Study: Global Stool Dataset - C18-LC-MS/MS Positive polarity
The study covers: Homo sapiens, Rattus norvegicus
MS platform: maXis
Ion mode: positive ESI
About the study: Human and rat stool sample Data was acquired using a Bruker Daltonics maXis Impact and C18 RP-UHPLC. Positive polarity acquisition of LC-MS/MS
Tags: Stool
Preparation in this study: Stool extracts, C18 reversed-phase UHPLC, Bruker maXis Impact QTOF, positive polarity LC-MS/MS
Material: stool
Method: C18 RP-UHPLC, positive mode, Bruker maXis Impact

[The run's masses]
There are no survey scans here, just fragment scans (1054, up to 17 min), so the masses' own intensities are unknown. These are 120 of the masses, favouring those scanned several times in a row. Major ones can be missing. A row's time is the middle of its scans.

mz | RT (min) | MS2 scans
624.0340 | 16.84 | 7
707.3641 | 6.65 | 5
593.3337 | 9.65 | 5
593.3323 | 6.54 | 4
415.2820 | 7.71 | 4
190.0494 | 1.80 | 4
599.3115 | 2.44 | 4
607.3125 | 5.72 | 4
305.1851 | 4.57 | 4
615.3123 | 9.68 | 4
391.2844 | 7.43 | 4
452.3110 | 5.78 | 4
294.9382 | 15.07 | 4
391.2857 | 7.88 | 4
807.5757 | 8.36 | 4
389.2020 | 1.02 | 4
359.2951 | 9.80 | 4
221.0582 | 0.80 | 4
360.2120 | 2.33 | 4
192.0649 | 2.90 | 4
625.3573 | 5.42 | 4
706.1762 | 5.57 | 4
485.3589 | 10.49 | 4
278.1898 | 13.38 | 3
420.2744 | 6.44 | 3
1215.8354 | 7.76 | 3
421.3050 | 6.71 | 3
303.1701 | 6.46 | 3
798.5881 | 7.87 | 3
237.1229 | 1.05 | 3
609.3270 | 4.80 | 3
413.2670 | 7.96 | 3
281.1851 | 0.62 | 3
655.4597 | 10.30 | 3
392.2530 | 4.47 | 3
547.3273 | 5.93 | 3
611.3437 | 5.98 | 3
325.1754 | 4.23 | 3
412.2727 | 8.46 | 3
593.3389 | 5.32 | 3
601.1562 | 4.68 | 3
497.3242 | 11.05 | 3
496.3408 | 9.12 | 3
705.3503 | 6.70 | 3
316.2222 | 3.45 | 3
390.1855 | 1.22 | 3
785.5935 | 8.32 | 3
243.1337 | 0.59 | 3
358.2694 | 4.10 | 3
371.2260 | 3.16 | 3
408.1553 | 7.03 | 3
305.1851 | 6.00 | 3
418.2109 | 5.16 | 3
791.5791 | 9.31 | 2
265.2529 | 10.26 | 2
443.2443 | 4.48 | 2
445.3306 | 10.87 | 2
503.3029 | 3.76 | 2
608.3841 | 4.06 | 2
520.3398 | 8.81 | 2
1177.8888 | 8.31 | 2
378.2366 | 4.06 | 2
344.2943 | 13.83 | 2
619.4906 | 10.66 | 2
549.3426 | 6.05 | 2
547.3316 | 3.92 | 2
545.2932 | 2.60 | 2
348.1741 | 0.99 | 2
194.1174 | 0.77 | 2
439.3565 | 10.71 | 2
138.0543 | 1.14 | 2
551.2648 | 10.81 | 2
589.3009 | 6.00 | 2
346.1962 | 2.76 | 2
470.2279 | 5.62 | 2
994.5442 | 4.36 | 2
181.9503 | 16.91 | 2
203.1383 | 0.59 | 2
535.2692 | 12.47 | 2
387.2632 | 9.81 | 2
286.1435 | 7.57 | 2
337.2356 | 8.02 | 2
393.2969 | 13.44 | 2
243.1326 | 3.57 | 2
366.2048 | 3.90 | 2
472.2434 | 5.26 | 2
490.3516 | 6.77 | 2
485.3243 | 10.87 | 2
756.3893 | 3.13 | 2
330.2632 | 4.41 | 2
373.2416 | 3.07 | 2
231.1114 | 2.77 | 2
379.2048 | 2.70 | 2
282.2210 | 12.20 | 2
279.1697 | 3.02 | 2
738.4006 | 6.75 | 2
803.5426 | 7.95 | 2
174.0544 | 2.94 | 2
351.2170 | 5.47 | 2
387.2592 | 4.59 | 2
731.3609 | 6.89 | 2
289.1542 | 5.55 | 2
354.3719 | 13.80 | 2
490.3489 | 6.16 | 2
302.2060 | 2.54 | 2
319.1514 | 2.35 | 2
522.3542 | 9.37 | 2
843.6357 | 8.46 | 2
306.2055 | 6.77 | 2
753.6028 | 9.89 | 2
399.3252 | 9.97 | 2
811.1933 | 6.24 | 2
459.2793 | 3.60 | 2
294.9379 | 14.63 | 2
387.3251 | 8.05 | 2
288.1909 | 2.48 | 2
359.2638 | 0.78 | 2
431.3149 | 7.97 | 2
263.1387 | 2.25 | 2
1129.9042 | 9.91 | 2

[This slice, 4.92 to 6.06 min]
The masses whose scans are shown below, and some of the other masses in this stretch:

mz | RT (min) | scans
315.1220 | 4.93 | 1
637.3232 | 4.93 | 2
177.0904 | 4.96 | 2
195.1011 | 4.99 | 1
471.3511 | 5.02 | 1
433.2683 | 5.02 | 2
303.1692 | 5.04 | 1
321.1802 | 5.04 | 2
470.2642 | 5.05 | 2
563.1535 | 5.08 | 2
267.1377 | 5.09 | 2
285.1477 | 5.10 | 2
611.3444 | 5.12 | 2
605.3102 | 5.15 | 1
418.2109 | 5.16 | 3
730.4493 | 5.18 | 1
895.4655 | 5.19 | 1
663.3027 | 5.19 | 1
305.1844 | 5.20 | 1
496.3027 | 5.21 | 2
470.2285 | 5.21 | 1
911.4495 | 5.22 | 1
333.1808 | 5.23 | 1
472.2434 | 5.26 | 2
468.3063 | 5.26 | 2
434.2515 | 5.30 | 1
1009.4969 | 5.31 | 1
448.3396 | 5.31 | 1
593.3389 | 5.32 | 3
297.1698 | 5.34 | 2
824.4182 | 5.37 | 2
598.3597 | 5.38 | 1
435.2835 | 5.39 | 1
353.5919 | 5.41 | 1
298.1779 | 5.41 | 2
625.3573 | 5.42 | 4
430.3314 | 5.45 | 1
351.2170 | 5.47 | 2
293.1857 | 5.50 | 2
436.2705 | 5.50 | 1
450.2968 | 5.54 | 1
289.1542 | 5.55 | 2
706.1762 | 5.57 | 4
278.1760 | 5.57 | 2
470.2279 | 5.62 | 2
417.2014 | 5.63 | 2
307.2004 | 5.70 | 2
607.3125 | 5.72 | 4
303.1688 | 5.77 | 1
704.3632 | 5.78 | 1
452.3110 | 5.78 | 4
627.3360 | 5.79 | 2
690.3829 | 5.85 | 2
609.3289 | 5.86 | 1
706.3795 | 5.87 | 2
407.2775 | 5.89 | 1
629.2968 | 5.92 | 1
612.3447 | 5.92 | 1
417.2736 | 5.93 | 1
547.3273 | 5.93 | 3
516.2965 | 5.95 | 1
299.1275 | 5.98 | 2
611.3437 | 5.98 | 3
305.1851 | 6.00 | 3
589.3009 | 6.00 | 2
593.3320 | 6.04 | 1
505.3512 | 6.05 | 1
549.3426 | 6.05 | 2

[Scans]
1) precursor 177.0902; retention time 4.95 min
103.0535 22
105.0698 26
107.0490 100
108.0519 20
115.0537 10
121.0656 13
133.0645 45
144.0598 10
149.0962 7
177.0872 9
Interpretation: Ion formula C11H13O2+; adduct and structure open. Confidence 1.00.

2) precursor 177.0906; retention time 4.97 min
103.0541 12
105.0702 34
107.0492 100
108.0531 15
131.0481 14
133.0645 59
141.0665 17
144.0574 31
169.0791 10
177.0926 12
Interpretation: Ion formula C11H13O2+; adduct and structure open. Confidence 0.99.
Candidates, with the chance of each: 5-(4-hydroxyphenyl) valeric acid, O=C(O)CCCCc1ccc(O)cc1 as [M+H-H2O]+ (0.04); 5-(3-hydroxyphenyl)pentanoic Acid, O=C(O)CCCCc1cccc(O)c1 as [M+H-H2O]+ (0.04); 2-hydroxy-6,7,8,9-tetrahydrobenzo[7]annulen-5-one, O=C1CCCCc2cc(O)ccc21 as [M+H]+ (0.03); not listed (0.89)

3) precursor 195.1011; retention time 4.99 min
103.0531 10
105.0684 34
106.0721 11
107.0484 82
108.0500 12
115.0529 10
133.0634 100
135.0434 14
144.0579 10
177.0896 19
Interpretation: C11H15O3+; most likely C11H14O3 as [M+H]+. No structure assigned. Confidence 0.77.

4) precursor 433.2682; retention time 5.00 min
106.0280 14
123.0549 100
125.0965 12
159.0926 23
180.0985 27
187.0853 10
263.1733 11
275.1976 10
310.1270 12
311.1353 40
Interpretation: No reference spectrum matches. No confident formula. Fragments with one fitting formula: 125.0965 C8H13O+.

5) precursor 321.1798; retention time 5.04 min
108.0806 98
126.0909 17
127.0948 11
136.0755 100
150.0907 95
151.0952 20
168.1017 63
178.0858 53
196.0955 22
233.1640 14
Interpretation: Ion formula probably C17H25N2O4+. This ion alone may not settle the call. Confidence 0.74.

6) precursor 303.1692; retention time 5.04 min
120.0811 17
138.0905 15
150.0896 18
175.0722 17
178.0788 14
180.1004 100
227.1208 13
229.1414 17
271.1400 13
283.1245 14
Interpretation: Ion formula probably C17H23N2O3+. A better scan would help confirm this. Much of the strong signal is not assigned to this ion.

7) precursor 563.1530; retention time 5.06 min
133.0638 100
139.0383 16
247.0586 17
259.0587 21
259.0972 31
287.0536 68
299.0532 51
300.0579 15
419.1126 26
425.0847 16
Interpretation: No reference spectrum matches. Ranked ion formulas (unconfirmed): C22H31N2O13S+ 0.15.

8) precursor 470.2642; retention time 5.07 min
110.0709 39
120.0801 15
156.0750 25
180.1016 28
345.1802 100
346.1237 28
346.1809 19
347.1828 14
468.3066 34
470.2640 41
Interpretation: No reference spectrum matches. No confident formula. Fragments with one fitting formula: 120.0801 C8H10N+.

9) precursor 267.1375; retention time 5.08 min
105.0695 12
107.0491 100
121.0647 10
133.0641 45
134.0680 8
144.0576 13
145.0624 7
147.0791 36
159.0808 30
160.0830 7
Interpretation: C18H19O2+; most likely C18H18O2 as [M+H]+. No structure assigned. Confidence 0.75.
Candidates for C18H18O2 [M+H]+, with the chance of each: 4b,5,6,10b,11,12-hexahydrochrysene-2,8-diol, Oc1ccc2c(c1)CCC1c3ccc(O)cc3CCC21 (0.08); Oc1ccc2c(c1)CCC1(C2)Cc2ccc(O)cc2C1 (0.05); Oc1ccc2c(c1)CC1(CC2)Cc2ccc(O)cc2C1 (0.04); not listed (0.83)

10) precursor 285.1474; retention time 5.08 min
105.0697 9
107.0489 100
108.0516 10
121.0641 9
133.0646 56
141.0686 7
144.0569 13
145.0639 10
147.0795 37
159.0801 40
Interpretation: Ion formula C18H21O3+; adduct and structure open. Confidence 1.00.

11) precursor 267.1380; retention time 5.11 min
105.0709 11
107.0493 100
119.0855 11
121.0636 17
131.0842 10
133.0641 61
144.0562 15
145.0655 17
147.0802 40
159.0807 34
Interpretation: Ion formula C18H19O2+; adduct and structure open. Confidence 1.00.

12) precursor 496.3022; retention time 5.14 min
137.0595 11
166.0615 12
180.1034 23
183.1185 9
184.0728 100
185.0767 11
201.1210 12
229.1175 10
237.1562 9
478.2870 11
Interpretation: Tentatively the lipid PC 15:0 (C23H46NO8P, [M+H]+). Confidence 0.56.

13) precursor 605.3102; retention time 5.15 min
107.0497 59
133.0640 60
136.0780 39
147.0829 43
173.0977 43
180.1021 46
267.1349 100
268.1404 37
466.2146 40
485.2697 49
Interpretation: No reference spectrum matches. No confident formula. Fragments with one fitting formula: 107.0497 C7H7O+.

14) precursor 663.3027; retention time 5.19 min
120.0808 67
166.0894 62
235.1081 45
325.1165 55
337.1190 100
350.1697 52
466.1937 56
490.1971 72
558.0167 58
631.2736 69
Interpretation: C35H43N4O9+; most likely C35H42N4O9 as [M+H]+. No structure assigned. A better scan would help confirm this. Confidence 0.89.
Candidates for C35H42N4O9 [M+H]+, with the chance of each: COC(=O)C1C(=O)c2c([nH]c(Cc3[nH]c(C=O)c(C)c3CCO)c2C)C1c1[nH]c(CC2NC(=O)C(CCO)=C2C)c(C)c1CCC(=O)O (in silico) (0.17); not listed (0.83)

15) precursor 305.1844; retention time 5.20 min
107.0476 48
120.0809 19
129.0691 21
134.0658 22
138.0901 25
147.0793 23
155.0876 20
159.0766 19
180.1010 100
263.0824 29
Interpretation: Ion formula probably C17H25N2O3+. A better scan would help confirm this.

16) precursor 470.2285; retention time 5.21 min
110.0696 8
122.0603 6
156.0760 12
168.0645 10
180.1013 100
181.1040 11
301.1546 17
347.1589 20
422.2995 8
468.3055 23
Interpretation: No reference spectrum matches. No confident formula. Fragments with one fitting formula: 156.0760 C6H10N3O2+, 122.0603 C7H8NO+.

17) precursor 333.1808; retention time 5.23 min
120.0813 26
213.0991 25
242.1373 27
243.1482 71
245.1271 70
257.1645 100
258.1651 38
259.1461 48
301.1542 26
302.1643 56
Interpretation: C18H25N2O4+; most likely C18H24N2O4 as [M+H]+. No structure assigned. Confidence 0.85.

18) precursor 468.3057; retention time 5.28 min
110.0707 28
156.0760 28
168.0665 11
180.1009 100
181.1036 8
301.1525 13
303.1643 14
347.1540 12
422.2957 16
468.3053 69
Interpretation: C24H42N3O6+; most likely C24H41N3O6 as [M+H]+. No structure assigned. A better scan would help confirm this. Confidence 0.72.

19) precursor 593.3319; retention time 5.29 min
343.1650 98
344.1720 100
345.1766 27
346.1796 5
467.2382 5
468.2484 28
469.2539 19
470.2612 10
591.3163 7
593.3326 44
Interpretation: C33H45N4O6+; most likely C33H44N4O6 as [M+H]+. No structure assigned. Confidence 0.88.
Candidates for C33H44N4O6 [M+H]+, with the chance of each: CCC1=C(C)C(=O)NC1CC1=NC(=Cc2[nH]c(CC3NC(=O)C(CC)C3C)c(C)c2CCC(=O)O)C(CCC(=O)O)=C1C (in silico) (0.12); CCC=C(C)C(Cc1[nH]c(C=C2N=C(CC3NC(=O)C(C)=C3CC)C(C)=C2CCC(=O)O)c(CCC(=O)O)c1C)NC=O (0.04); not listed (0.84)

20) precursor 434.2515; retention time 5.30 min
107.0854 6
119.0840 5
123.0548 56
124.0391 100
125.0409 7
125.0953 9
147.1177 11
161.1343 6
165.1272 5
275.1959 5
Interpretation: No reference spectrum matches. No confident formula. Fragments with one fitting formula: 165.1272 C11H17O+, 124.0391 C6H6NO2+, 107.0854 C8H11+.

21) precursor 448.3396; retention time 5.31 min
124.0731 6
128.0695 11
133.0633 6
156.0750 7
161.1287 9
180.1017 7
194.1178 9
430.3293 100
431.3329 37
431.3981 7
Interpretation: Ion formula probably C27H46NO4+. A better scan would help confirm this. Confidence 0.87.

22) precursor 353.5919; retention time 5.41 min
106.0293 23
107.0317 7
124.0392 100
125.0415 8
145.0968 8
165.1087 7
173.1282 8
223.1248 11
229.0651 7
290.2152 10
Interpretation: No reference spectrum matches. No confident formula. Fragments with one fitting formula: 145.0968 C6H13N2O2+, 124.0392 C6H6NO2+.

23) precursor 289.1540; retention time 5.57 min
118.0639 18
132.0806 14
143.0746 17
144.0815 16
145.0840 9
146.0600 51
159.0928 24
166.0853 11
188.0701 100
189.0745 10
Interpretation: C16H21N2O3+; most likely C16H20N2O3 as [M+H]+. No structure assigned. Confidence 0.95. Class: Carboxylic acids and derivatives.
Candidates for C16H20N2O3 [M+H]+, with the chance of each: Trp-C5:0, CCCCC(=O)NC(Cc1c[nH]c2ccccc12)C(=O)O (0.27); not listed (0.73)

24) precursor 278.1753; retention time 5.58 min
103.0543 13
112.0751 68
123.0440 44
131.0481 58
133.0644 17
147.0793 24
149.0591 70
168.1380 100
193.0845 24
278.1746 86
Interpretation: C16H24NO3+; most likely C16H23NO3 as [M+H]+. No structure assigned. Confidence 0.80.
Candidates for C16H23NO3 [M+H]+, with the chance of each: O=C(CCCCc1ccc(O)c(O)c1)N1CCCCC1 (0.44); not listed (0.56)

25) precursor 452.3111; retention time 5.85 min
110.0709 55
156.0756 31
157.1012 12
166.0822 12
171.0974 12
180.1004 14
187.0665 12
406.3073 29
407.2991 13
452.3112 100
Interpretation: Ion formula probably C24H42N3O5+.

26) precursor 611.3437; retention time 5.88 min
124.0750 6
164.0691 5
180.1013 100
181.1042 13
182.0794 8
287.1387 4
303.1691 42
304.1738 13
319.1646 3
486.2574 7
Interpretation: C33H47N4O7+; most likely C33H46N4O7 as [M+H]+. No structure assigned. Confidence 0.82.

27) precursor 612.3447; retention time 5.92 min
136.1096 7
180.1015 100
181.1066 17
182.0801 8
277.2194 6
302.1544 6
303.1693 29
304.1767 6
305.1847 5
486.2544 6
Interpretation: Ion formula probably C33H47N4O7+. What was isolated is the M+1 isotope of that ion. Confidence 0.76.

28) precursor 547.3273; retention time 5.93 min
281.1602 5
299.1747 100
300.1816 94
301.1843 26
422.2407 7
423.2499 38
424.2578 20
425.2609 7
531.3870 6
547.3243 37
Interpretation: C32H43N4O4+; most likely C32H42N4O4 as [M+H]+. No structure assigned. Confidence 0.77.

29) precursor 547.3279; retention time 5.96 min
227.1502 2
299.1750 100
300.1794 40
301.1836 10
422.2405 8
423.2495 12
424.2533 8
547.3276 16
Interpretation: C32H43N4O4+; most likely C32H42N4O4 as [M+H]+. No structure assigned. Confidence 0.80.

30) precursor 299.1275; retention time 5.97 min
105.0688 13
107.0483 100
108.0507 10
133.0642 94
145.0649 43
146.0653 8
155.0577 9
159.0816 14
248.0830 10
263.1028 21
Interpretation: C18H18O4, [M+H]+: Enterolactone or an isomer (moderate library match). O=C1OCC(Cc2cccc(O)c2)C1Cc1cccc(O)c1

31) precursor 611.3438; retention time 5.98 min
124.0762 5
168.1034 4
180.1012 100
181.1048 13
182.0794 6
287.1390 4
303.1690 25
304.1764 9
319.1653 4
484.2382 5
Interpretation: C33H47N4O7+; most likely C33H46N4O7 as [M+H]+. No structure assigned. Confidence 0.82.

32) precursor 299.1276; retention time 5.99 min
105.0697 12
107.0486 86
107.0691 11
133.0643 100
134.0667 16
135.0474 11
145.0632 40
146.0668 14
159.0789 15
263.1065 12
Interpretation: Ion formula C18H19O4+; adduct and structure open. A better scan would help confirm this. Confidence 0.98.
Candidates for C18H18O4 [M+H]+, with the chance of each: Enterolactone, O=C1OCC(Cc2cccc(O)c2)C1Cc1cccc(O)c1 (0.25); 3,4-bis[(4-hydroxyphenyl)methyl]oxolan-2-one, O=C1OCC(Cc2ccc(O)cc2)C1Cc1ccc(O)cc1 (0.03); not listed (0.72)

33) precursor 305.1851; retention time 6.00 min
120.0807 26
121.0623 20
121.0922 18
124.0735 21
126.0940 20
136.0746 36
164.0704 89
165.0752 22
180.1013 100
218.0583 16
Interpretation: Ion formula probably C17H25N2O3+.

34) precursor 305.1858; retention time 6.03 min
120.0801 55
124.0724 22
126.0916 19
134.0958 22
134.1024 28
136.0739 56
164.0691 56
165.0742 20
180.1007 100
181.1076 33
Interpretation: Ion formula probably C17H25N2O3+. Much of the strong signal is not assigned to this ion.

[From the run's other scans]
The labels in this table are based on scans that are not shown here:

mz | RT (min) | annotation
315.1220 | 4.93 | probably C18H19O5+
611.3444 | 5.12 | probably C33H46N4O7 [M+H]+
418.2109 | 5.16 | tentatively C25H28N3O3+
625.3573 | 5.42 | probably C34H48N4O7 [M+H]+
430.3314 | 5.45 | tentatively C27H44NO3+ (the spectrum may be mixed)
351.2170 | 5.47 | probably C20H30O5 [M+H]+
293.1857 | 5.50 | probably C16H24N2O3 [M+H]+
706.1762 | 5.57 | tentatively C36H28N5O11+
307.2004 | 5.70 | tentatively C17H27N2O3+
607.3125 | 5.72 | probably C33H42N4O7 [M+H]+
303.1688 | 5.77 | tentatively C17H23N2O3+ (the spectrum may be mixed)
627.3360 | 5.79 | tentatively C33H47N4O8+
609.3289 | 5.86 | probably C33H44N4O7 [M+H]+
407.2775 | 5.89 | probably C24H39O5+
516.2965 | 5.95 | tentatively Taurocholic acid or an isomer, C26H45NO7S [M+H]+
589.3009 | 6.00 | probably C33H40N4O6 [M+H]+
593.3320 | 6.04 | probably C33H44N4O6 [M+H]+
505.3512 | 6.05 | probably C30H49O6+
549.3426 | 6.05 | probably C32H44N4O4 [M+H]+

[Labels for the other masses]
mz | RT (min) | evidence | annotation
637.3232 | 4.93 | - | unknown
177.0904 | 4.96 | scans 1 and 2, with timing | probably [M+H-H2O]+ of the molecule that gives 195.1011 (C11H14O3)
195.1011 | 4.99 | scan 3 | probably C11H14O3 [M+H]+
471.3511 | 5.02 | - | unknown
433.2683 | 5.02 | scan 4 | unknown
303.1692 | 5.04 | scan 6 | tentatively C17H23N2O3+ (the spectrum may be mixed)
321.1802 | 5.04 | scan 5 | tentatively C17H25N2O4+
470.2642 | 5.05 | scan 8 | unknown
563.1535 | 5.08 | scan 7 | unknown
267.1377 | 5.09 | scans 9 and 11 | probably C18H18O2 [M+H]+
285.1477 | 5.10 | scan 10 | C18H21O3+
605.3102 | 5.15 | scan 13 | unknown
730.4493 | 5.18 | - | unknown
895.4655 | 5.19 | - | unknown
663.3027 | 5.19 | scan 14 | probably C35H42N4O9 [M+H]+
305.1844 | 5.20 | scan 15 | tentatively C17H25N2O3+
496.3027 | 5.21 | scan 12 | tentatively PC 15:0, C23H46NO8P [M+H]+
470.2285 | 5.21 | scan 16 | unknown
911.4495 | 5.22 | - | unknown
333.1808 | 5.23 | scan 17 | probably C18H24N2O4 [M+H]+
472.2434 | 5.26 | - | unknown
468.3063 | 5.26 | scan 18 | probably C24H41N3O6 [M+H]+
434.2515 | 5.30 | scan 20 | unknown
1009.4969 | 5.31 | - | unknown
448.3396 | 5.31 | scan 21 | tentatively C27H46NO4+
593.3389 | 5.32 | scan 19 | probably C33H44N4O6 [M+H]+
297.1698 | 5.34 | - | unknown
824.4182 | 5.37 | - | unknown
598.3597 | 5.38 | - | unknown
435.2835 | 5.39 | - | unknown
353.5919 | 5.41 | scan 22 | unknown
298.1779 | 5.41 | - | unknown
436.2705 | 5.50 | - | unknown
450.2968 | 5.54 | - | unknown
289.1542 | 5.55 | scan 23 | probably C16H20N2O3 [M+H]+
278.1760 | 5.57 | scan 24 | probably C16H23NO3 [M+H]+
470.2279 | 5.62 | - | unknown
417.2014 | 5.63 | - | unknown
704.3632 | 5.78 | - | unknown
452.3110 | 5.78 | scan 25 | tentatively C24H42N3O5+
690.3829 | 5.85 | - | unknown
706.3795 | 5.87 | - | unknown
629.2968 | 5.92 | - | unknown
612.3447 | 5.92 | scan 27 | perhaps an isotope peak of C33H47N4O7+
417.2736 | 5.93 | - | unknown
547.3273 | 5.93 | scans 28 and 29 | probably C32H42N4O4 [M+H]+
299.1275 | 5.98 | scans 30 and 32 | tentatively Enterolactone or an isomer, C18H18O4 [M+H]+
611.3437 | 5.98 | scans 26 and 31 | probably C33H46N4O7 [M+H]+
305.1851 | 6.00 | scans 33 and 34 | tentatively C17H25N2O3+

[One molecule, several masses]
- At 4.99 min, 2 masses probably come from one molecule, C11H14O3: 195.1011 [M+H]+ and 177.0904 [M+H-H2O]+.